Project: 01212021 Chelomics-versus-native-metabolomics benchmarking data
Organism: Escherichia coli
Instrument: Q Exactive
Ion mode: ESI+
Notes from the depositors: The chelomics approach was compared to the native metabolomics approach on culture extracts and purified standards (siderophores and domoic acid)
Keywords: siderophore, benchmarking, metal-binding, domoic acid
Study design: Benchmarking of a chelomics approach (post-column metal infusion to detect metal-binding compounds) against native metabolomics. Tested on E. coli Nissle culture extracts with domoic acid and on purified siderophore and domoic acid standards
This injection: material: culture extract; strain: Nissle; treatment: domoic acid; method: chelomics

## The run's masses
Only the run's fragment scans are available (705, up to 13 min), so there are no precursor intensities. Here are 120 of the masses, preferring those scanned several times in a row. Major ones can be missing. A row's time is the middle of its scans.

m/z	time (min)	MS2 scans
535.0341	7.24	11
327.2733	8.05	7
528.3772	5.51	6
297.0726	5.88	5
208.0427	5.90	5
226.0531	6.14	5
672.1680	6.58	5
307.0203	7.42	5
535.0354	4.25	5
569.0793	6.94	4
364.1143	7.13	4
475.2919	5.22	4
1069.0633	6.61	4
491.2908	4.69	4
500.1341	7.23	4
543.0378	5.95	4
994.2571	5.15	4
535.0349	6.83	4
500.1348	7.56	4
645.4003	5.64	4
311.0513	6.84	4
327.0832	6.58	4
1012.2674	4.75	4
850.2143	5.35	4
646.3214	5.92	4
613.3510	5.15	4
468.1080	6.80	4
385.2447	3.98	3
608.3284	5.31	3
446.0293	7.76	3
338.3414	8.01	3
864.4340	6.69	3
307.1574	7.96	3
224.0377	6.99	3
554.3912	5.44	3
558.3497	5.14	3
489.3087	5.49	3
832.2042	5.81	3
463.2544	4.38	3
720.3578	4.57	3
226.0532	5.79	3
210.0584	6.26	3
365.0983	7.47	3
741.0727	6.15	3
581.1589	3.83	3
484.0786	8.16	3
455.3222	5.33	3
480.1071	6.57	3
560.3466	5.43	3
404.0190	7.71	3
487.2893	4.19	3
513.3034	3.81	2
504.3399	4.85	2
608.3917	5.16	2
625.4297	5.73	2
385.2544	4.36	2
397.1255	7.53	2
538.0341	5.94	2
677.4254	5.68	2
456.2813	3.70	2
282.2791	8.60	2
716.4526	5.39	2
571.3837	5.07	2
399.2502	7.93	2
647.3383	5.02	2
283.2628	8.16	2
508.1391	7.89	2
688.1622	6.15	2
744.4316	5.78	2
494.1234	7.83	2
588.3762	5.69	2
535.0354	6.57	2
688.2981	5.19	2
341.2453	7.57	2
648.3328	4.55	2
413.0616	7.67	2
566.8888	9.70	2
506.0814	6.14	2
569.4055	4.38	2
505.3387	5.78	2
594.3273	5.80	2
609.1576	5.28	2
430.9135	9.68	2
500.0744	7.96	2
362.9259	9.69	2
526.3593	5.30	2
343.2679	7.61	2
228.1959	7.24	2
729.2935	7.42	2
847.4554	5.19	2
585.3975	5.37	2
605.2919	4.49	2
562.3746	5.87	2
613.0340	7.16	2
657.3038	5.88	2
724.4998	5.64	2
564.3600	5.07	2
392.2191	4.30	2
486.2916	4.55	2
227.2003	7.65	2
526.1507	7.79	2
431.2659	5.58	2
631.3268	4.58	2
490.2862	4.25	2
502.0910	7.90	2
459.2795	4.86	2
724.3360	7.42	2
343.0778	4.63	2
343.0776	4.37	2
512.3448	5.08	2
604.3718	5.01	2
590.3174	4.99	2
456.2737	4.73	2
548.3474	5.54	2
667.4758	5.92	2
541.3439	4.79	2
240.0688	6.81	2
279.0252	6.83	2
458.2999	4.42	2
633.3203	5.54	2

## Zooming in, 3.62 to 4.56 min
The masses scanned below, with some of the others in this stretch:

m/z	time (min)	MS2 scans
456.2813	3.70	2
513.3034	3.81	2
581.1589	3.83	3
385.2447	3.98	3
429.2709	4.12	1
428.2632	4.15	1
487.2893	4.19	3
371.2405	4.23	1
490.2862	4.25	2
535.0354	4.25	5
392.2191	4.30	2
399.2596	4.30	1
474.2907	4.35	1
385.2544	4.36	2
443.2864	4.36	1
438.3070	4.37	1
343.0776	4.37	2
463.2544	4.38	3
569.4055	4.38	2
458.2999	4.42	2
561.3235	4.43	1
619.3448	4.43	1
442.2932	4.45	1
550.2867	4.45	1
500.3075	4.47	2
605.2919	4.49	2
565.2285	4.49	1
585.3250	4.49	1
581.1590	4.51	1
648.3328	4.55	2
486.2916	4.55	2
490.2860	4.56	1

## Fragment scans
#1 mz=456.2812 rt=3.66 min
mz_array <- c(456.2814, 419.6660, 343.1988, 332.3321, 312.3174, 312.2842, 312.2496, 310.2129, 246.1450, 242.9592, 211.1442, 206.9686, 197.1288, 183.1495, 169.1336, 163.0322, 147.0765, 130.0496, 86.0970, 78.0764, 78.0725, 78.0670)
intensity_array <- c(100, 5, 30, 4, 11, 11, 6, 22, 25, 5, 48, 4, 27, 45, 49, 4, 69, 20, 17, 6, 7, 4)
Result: C21H38N5O6+; most likely C21H37N5O6 as [M+H]+. No structure assigned. (p = 0.98). Class: Polypeptides.
Fragment ions: 456.2814 = C21H38N5O6+ (precursor); 343.1988 = C15H27N4O5+; 310.2129 = C16H28N3O3+; 246.1450 = C10H20N3O4+; 211.1442 = C11H19N2O2+; 197.1288 = C10H17N2O2+; 183.1495 = C10H19N2O+; 169.1336 = C9H17N2O+; 147.0765 = C5H11N2O3+; 130.0496 = C5H8NO3+; 86.0970 = C5H12N+
Structure candidates for C21H37N5O6 [M+H]+, most likely first: 0.06 CCC(C)C(N)C(=O)N1CCCC1C(=O)NC(C(=O)NC(CCC(N)=O)C(=O)O)C(C)C (in silico); 0.06 CC(C)CC(N)C(=O)N1CCCC1C(=O)NC(C(=O)NC(CCC(N)=O)C(=O)O)C(C)C (in silico); 0.88 not listed

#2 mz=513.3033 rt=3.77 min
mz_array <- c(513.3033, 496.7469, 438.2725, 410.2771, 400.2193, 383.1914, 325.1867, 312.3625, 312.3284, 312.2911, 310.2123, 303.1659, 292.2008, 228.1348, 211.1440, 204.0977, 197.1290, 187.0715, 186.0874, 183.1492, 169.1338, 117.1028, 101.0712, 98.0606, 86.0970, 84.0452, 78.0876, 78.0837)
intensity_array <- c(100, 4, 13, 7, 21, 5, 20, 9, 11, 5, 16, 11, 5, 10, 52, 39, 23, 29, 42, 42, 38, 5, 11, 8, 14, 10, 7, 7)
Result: C23H41N6O7+; most likely C23H40N6O7 as [M+H]+. No structure assigned. (p = 0.99). Class: Polypeptides.
Fragment ions: 513.3033 = C23H41N6O7+ (precursor); 438.2725 = C21H36N5O5+ (loss of C2H5NO2); 410.2771 = C20H36N5O4+; 400.2193 = C17H30N5O6+; 383.1914 = C17H27N4O6+; 325.1867 = C15H25N4O4+; 312.2911 = C19H38NO2+; 310.2123 = C16H28N3O3+; 303.1659 = C12H23N4O5+; 228.1348 = C10H18N3O3+; 211.1440 = C11H19N2O2+; 204.0977 = C7H14N3O4+; 197.1290 = C10H17N2O2+; 187.0715 = C7H11N2O4+; 186.0874 = C7H12N3O3+; 183.1492 = C10H19N2O+; 169.1338 = C9H17N2O+; 117.1028 = C5H13N2O+; 101.0712 = C4H9N2O+; 98.0606 = C5H8NO+; 86.0970 = C5H12N+; 84.0452 = C4H6NO+

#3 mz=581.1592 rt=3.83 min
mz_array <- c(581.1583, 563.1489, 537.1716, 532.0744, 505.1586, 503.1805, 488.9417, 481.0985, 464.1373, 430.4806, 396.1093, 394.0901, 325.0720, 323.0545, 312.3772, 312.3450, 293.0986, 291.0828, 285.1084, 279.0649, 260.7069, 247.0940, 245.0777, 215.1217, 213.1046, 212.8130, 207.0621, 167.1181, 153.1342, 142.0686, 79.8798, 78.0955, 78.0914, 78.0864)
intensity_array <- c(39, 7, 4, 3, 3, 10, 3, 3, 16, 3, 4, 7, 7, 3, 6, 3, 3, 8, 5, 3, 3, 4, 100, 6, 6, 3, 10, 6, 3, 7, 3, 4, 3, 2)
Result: Candidate ion formulas, none certain: C29H29N2O9S+ 0.23. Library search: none.

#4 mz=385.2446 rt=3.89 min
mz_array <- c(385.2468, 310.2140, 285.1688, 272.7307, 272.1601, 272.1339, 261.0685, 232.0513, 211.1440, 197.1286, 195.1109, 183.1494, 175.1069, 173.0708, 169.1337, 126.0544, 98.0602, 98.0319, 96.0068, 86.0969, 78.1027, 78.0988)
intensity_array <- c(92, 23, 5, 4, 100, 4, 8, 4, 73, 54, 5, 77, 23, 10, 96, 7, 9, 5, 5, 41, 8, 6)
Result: C18H33N4O5+; most likely C18H32N4O5 as [M+H]+. No structure assigned. (p = 0.99). Class: Polypeptides.
Fragment ions: 385.2468 = C18H33N4O5+ (precursor); 310.2140 = C16H28N3O3+ (loss of C2H5NO2); 272.1601 = C12H22N3O4+; 211.1440 = C11H19N2O2+; 197.1286 = C10H17N2O2+; 183.1494 = C10H19N2O+; 173.0708 = C10H9N2O+; 169.1337 = C9H17N2O+; 126.0544 = C6H8NO2+; 98.0602 = C5H8NO+; 86.0969 = C5H12N+
Structure candidates for C18H32N4O5 [M+H]+, most likely first: 0.07 CCC(C)C(N)C(=O)N1CCCC1C(=O)NC(C(=O)NCC(=O)O)C(C)C (in silico); 0.04 CC(C)CC(N)C(=O)N1CCCC1C(=O)NC(C(=O)NCC(=O)O)C(C)C (in silico); 0.89 not listed

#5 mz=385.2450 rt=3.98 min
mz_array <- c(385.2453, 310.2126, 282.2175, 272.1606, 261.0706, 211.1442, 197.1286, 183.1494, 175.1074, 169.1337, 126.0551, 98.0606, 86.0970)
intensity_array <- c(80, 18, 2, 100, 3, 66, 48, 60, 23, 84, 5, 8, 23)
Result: C18H33N4O5+; most likely C18H32N4O5 as [M+H]+. No structure assigned. (p = 1.00). Class: Polypeptides.
Fragment ions: 385.2453 = C18H33N4O5+ (precursor); 310.2126 = C16H28N3O3+ (loss of C2H5NO2); 272.1606 = C12H22N3O4+; 211.1442 = C11H19N2O2+; 197.1286 = C10H17N2O2+; 183.1494 = C10H19N2O+; 175.1074 = C7H15N2O3+; 169.1337 = C9H17N2O+; 126.0551 = C6H8NO2+; 98.0606 = C5H8NO+; 86.0970 = C5H12N+
Structure candidates for C18H32N4O5 [M+H]+, most likely first: 0.07 CCC(C)C(N)C(=O)N1CCCC1C(=O)NC(C(=O)NCC(=O)O)C(C)C (in silico); 0.04 CC(C)CC(N)C(=O)N1CCCC1C(=O)NC(C(=O)NCC(=O)O)C(C)C (in silico); 0.89 not listed

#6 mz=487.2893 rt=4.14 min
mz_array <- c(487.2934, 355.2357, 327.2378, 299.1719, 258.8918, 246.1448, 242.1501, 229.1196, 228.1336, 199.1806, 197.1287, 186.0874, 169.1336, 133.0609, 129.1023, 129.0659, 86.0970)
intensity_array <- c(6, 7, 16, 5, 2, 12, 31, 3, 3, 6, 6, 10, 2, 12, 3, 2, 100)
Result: C21H39N6O7+; most likely C21H38N6O7 as [M+H]+. No structure assigned. (p = 0.89). Class: Polypeptides.
Fragment ions: 487.2934 = C21H39N6O7+ (precursor); 355.2357 = C17H31N4O4+; 299.1719 = C13H23N4O4+; 246.1448 = C10H20N3O4+; 242.1501 = C11H20N3O3+; 199.1806 = C11H23N2O+; 197.1287 = C10H17N2O2+; 186.0874 = C7H12N3O3+; 133.0609 = C4H9N2O3+; 86.0970 = C5H12N+

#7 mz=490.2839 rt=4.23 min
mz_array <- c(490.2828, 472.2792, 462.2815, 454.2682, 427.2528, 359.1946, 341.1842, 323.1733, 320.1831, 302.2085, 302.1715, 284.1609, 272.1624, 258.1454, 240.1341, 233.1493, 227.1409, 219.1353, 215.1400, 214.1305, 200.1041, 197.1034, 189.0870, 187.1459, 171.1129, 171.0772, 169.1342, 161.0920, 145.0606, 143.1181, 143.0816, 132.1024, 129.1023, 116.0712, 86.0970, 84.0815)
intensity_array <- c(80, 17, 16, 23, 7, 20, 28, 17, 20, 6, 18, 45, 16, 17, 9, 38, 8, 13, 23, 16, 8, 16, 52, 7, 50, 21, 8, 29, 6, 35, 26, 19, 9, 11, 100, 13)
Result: By mass alone: 169.1342 C9H17N2O+, 161.0920 C6H13N2O3+, 145.0606 C5H9N2O3+, 143.0816 C6H11N2O2+, 132.1024 C6H14NO2+, 116.0712 C5H10NO2+, 86.0970 C5H12N+, 84.0815 C5H10N+. Commonly read as 86.0970 (leucine or isoleucine immonium), though other structures fit. No confident formula. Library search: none.

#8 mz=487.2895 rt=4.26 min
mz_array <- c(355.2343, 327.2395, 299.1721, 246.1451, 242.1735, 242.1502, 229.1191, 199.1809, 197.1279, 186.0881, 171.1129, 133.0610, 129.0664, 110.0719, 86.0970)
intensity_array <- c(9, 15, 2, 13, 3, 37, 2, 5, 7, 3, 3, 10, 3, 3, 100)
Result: C21H39N6O7+; most likely C21H38N6O7 as [M+H]+. No structure assigned. (p = 0.89).
Fragment ions: 355.2343 = C17H31N4O4+; 327.2395 = C16H31N4O3+; 246.1451 = C10H20N3O4+; 242.1502 = C11H20N3O3+; 199.1809 = C11H23N2O+; 133.0610 = C4H9N2O3+; 86.0970 = C5H12N+

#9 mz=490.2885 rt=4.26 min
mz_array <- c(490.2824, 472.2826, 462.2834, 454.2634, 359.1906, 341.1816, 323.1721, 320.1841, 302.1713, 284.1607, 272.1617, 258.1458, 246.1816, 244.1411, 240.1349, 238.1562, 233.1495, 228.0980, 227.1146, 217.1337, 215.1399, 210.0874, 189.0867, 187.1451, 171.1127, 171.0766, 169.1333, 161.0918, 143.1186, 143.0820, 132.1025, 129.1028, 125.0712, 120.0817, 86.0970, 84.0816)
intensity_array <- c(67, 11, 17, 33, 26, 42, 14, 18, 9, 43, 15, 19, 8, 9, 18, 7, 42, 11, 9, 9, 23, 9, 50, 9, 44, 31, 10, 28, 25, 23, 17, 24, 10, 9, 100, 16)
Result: By mass alone: 171.0766 C7H11N2O3+, 161.0918 C6H13N2O3+, 143.1186 C7H15N2O+, 143.0820 C6H11N2O2+, 132.1025 C6H14NO2+, 129.1028 C6H13N2O+, 120.0817 C8H10N+, 86.0970 C5H12N+, 84.0816 C5H10N+. Commonly read as 86.0970 (leucine or isoleucine immonium), 84.0816 (lysine or pipecolate immonium), though other structures fit. No confident formula. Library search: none.

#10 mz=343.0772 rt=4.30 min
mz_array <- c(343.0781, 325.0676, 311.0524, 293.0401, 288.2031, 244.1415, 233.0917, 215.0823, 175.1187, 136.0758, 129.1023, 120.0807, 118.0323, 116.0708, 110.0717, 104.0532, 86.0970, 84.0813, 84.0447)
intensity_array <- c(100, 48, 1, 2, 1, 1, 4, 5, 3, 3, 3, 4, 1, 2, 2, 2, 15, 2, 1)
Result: Tentative composition C14H19N2O4S2+. A better scan would help confirm this. (p = 0.58).
Fragment ions: 343.0781 = C14H19N2O4S2+ (precursor); 325.0676 = C14H17N2O3S2+ (loss of H2O); 233.0917 = C12H13N2O3+; 215.0823 = C12H11N2O2+; 136.0758 = C8H10NO+; 129.1023 = C6H13N2O+; 120.0807 = C8H10N+; 86.0970 = C5H12N+; 84.0813 = C5H10N+

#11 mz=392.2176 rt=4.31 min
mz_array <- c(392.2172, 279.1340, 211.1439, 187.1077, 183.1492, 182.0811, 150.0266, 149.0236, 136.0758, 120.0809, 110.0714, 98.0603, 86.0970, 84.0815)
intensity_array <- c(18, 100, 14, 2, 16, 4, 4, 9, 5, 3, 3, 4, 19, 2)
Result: Composition C20H30N3O5+; not identified further. Possibly formed in the source. (p = 1.00).
Fragment ions: 392.2172 = C20H30N3O5+ (precursor); 279.1340 = C14H19N2O4+; 211.1439 = C11H19N2O2+; 183.1492 = C10H19N2O+; 149.0236 = C8H5O3+; 136.0758 = C8H10NO+; 98.0603 = C5H8NO+; 86.0970 = C5H12N+

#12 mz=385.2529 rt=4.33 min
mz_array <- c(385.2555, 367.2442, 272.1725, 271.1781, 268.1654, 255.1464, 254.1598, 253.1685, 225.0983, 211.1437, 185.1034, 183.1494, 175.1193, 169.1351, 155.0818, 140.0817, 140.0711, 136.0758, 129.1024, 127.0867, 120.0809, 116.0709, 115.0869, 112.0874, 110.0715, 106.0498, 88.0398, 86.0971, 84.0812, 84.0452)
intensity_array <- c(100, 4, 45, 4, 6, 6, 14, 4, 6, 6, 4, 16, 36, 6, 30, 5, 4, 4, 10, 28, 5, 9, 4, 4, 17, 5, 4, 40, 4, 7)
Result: C17H33N6O4+; most likely C17H32N6O4 as [M+H]+. No structure assigned. (p = 0.94).
Fragment ions: 385.2555 = C17H33N6O4+ (precursor); 367.2442 = C17H31N6O3+ (loss of H2O); 272.1725 = C11H22N5O3+; 271.1781 = C12H23N4O3+; 268.1654 = C13H22N3O3+; 255.1464 = C11H19N4O3+; 225.0983 = C9H13N4O3+; 211.1437 = C11H19N2O2+; 185.1034 = C7H13N4O2+; 183.1494 = C10H19N2O+; 175.1193 = C6H15N4O2+; 155.0818 = C7H11N2O2+; 140.0817 = C6H10N3O+; 140.0711 = C7H10NO2+; 136.0758 = C8H10NO+; 129.1024 = C6H13N2O+; 127.0867 = C6H11N2O+; 120.0809 = C8H10N+; 116.0709 = C5H10NO2+; 115.0869 = C5H11N2O+; 112.0874 = C5H10N3+; 110.0715 = C5H8N3+; 106.0498 = C3H8NO3+; 88.0398 = C3H6NO2+; 86.0971 = C5H12N+; 84.0812 = C5H10N+; 84.0452 = C4H6NO+

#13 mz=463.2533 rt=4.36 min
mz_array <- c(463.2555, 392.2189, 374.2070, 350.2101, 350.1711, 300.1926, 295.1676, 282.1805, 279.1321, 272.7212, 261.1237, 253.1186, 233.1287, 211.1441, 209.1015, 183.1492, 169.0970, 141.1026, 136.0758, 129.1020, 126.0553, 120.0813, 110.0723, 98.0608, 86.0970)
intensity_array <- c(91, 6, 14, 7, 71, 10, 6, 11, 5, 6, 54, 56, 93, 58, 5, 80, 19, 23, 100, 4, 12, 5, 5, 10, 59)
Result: C23H35N4O6+; most likely C23H34N4O6 as [M+H]+. No structure assigned. (p = 1.00). Class: Polypeptides.
Fragment ions: 463.2555 = C23H35N4O6+ (precursor); 392.2189 = C20H30N3O5+ (loss of C3H5NO); 374.2070 = C20H28N3O4+ (loss of C3H7NO2); 350.1711 = C17H24N3O5+; 300.1926 = C14H26N3O4+; 295.1676 = C15H23N2O4+; 282.1805 = C14H24N3O3+; 279.1321 = C9H19N4O6+; 261.1237 = C14H17N2O3+; 253.1186 = C12H17N2O4+; 233.1287 = C13H17N2O2+; 211.1441 = C11H19N2O2+; 209.1015 = C8H17O6+; 183.1492 = C10H19N2O+; 169.0970 = C8H13N2O2+; 141.1026 = C7H13N2O+; 136.0758 = C8H10NO+; 129.1020 = C6H13N2O+; 126.0553 = C6H8NO2+; 120.0813 = C8H10N+; 110.0723 = C5H8N3+; 98.0608 = C5H8NO+; 86.0970 = C5H12N+

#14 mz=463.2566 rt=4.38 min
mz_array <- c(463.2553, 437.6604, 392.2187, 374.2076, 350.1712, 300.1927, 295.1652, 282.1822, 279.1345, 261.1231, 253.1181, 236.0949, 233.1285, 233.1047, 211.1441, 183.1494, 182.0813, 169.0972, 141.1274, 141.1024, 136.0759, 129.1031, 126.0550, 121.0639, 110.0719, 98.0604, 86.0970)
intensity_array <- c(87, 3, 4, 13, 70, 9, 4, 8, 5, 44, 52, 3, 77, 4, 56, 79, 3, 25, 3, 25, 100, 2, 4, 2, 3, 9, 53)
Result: C23H35N4O6+; most likely C23H34N4O6 as [M+H]+. No structure assigned. (p = 1.00).
Fragment ions: 463.2553 = C23H35N4O6+ (precursor); 392.2187 = C20H30N3O5+ (loss of C3H5NO); 374.2076 = C20H28N3O4+ (loss of C3H7NO2); 350.1712 = C17H24N3O5+; 300.1927 = C14H26N3O4+; 295.1652 = C15H23N2O4+; 282.1822 = C14H24N3O3+; 279.1345 = C14H19N2O4+; 261.1231 = C14H17N2O3+; 253.1181 = C12H17N2O4+; 233.1285 = C13H17N2O2+; 233.1047 = C11H13N4O2+; 211.1441 = C11H19N2O2+; 183.1494 = C10H19N2O+; 169.0972 = C8H13N2O2+; 141.1024 = C7H13N2O+; 136.0759 = C8H10NO+; 126.0550 = C6H8NO2+; 98.0604 = C5H8NO+; 86.0970 = C5H12N+

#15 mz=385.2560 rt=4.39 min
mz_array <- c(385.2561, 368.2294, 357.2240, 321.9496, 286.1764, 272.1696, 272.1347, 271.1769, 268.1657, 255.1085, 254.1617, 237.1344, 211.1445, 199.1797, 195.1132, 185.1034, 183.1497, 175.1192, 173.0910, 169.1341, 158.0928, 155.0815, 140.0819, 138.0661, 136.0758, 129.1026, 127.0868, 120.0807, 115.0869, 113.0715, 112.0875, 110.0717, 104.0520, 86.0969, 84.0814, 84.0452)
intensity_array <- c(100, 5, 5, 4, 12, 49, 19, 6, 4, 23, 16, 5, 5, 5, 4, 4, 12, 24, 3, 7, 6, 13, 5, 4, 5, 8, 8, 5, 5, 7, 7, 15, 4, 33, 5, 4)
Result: C17H33N6O4+; most likely C17H32N6O4 as [M+H]+. No structure assigned. (p = 0.91).
Fragment ions: 385.2561 = C17H33N6O4+ (precursor); 368.2294 = C17H30N5O4+ (loss of NH3); 357.2240 = C15H29N6O4+ (loss of C2H4); 286.1764 = C13H24N3O4+ (loss of C4H9N3); 272.1347 = C10H18N5O4+; 271.1769 = C12H23N4O3+; 268.1657 = C13H22N3O3+; 255.1085 = C10H15N4O4+; 254.1617 = C11H20N5O2+; 237.1344 = C11H17N4O2+; 211.1445 = C11H19N2O2+; 195.1132 = C10H15N2O2+; 185.1034 = C7H13N4O2+; 183.1497 = C10H19N2O+; 175.1192 = C6H15N4O2+; 169.1341 = C9H17N2O+; 158.0928 = C6H12N3O2+; 155.0815 = C7H11N2O2+; 140.0819 = C6H10N3O+; 138.0661 = C6H8N3O+; 136.0758 = C8H10NO+; 129.1026 = C6H13N2O+; 127.0868 = C6H11N2O+; 120.0807 = C8H10N+; 115.0869 = C5H11N2O+; 113.0715 = C5H9N2O+; 112.0875 = C5H10N3+; 110.0717 = C5H8N3+; 86.0969 = C5H12N+; 84.0814 = C5H10N+; 84.0452 = C4H6NO+

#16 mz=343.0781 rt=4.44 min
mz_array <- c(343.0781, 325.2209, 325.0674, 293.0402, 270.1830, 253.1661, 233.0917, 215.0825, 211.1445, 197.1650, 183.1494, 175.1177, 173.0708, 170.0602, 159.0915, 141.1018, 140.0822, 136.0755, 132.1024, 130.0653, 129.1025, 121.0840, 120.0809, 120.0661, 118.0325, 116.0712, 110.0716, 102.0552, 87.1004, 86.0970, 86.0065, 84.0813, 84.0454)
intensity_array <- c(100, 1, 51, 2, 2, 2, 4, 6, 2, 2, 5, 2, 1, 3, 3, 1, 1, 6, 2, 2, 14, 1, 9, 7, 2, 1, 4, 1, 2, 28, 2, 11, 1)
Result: Tentative composition C14H19N2O4S2+. A better scan would help confirm this. (p = 0.74).
Fragment ions: 343.0781 = C14H19N2O4S2+ (precursor); 325.0674 = C14H17N2O3S2+ (loss of H2O); 233.0917 = C12H13N2O3+; 215.0825 = C12H11N2O2+; 211.1445 = C11H19N2O2+; 170.0602 = C11H8NO+; 159.0915 = C10H11N2+; 136.0755 = C8H10NO+; 132.1024 = C6H14NO2+; 129.1025 = C6H13N2O+; 120.0809 = C8H10N+; 120.0661 = C4H10NO3+; 86.0970 = C5H12N+; 84.0813 = C5H10N+

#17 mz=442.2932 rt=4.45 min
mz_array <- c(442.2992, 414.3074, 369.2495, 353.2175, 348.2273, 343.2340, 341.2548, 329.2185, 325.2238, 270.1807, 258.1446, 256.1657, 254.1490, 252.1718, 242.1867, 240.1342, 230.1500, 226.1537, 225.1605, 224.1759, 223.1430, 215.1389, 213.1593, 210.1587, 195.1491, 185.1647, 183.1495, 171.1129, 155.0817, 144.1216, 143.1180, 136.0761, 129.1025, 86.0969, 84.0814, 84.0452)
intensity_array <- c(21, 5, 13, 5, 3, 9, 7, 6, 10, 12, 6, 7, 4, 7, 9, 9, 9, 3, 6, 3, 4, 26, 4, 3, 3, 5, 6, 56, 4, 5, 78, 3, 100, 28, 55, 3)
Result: By mass alone: 86.0969 C5H12N+, 84.0814 C5H10N+. Commonly read as 86.0969 (leucine or isoleucine immonium), 84.0814 (lysine or pipecolate immonium), though other structures fit. No confident formula. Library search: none.

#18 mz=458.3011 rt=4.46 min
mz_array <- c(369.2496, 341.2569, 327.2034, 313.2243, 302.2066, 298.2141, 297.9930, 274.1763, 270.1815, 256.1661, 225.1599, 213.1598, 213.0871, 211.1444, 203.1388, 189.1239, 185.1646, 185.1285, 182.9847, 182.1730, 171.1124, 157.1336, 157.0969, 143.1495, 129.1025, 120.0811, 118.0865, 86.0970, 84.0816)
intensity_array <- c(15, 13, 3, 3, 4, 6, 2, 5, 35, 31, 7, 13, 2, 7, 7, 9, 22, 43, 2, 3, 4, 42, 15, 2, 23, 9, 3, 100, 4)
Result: By mass alone: 120.0811 C8H10N+, 86.0970 C5H12N+. Commonly read as 86.0970 (leucine or isoleucine immonium), though other structures fit. Candidate ion formulas, none certain: C26H40N3O4+ 0.28. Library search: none.

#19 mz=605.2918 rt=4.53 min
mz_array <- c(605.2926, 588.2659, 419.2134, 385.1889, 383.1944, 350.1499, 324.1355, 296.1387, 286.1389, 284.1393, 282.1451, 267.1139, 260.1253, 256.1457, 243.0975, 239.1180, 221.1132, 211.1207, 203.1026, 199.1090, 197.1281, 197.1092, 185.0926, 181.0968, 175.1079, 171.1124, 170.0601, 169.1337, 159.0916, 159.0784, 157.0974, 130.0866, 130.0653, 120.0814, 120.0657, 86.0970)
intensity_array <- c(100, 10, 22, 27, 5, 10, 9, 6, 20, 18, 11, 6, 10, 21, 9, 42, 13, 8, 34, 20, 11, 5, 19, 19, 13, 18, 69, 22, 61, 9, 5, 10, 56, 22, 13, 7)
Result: C28H41N6O9+; most likely C28H40N6O9 as [M+H]+. No structure assigned. (p = 0.90).
Fragment ions: 605.2926 = C28H41N6O9+ (precursor); 588.2659 = C28H38N5O9+ (loss of NH3); 419.2134 = C17H31N4O8+; 385.1889 = C20H25N4O4+; 383.1944 = C17H27N4O6+; 350.1499 = C20H20N3O3+; 324.1355 = C18H18N3O3+; 284.1393 = C16H18N3O2+; 282.1451 = C13H20N3O4+; 267.1139 = C16H15N2O2+; 260.1253 = C10H18N3O5+; 256.1457 = C15H18N3O+; 243.0975 = C10H15N2O5+; 239.1180 = C15H15N2O+; 221.1132 = C8H17N2O5+; 211.1207 = C11H17NO3+•; 203.1026 = C8H15N2O4+; 199.1090 = C9H15N2O3+; 197.1281 = C10H17N2O2+; 185.0926 = C8H13N2O3+; 181.0968 = C9H13N2O2+; 175.1079 = C7H15N2O3+; 171.1124 = C8H15N2O2+; 170.0601 = C11H8NO+; 169.1337 = C9H17N2O+; 159.0916 = C10H11N2+; 157.0974 = C7H13N2O2+; 130.0866 = C6H12NO2+; 130.0653 = C9H8N+; 120.0814 = C8H10N+; 120.0657 = C4H10NO3+; 86.0970 = C5H12N+
Structure candidates for C28H40N6O9 [M+H]+, most likely first: 0.21 CC(O)C(NC(=O)C(NC(=O)C(NC(=O)C1CCCN1C(=O)C(N)Cc1c[nH]c2ccccc12)C(C)O)C(C)O)C(=O)O (in silico); 0.79 not listed

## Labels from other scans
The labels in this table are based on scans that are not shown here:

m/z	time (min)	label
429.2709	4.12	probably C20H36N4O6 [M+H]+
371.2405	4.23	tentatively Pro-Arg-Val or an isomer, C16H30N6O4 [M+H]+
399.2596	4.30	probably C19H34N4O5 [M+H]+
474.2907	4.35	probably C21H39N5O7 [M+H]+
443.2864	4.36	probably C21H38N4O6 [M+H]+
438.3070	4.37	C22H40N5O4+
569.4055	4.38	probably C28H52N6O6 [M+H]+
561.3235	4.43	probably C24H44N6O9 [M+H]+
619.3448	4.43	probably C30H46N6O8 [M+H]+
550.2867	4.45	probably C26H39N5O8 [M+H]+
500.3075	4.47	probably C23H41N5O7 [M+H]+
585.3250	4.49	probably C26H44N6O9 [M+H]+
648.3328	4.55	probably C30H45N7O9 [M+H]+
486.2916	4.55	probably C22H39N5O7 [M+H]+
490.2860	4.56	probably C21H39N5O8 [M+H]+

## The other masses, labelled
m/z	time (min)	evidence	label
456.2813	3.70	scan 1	probably C21H37N5O6 [M+H]+
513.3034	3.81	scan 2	probably C23H40N6O7 [M+H]+
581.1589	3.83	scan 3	unlabelled
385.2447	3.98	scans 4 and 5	probably C18H32N4O5 [M+H]+
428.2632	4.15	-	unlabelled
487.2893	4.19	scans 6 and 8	probably C21H38N6O7 [M+H]+
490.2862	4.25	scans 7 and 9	unlabelled
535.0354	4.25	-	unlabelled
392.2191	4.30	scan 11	C20H30N3O5+
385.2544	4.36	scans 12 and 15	probably C17H32N6O4 [M+H]+
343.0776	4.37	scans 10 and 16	tentatively C14H19N2O4S2+
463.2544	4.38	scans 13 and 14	probably C23H34N4O6 [M+H]+
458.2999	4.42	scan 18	unlabelled
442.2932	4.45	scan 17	unlabelled
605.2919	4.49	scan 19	probably C28H40N6O9 [M+H]+
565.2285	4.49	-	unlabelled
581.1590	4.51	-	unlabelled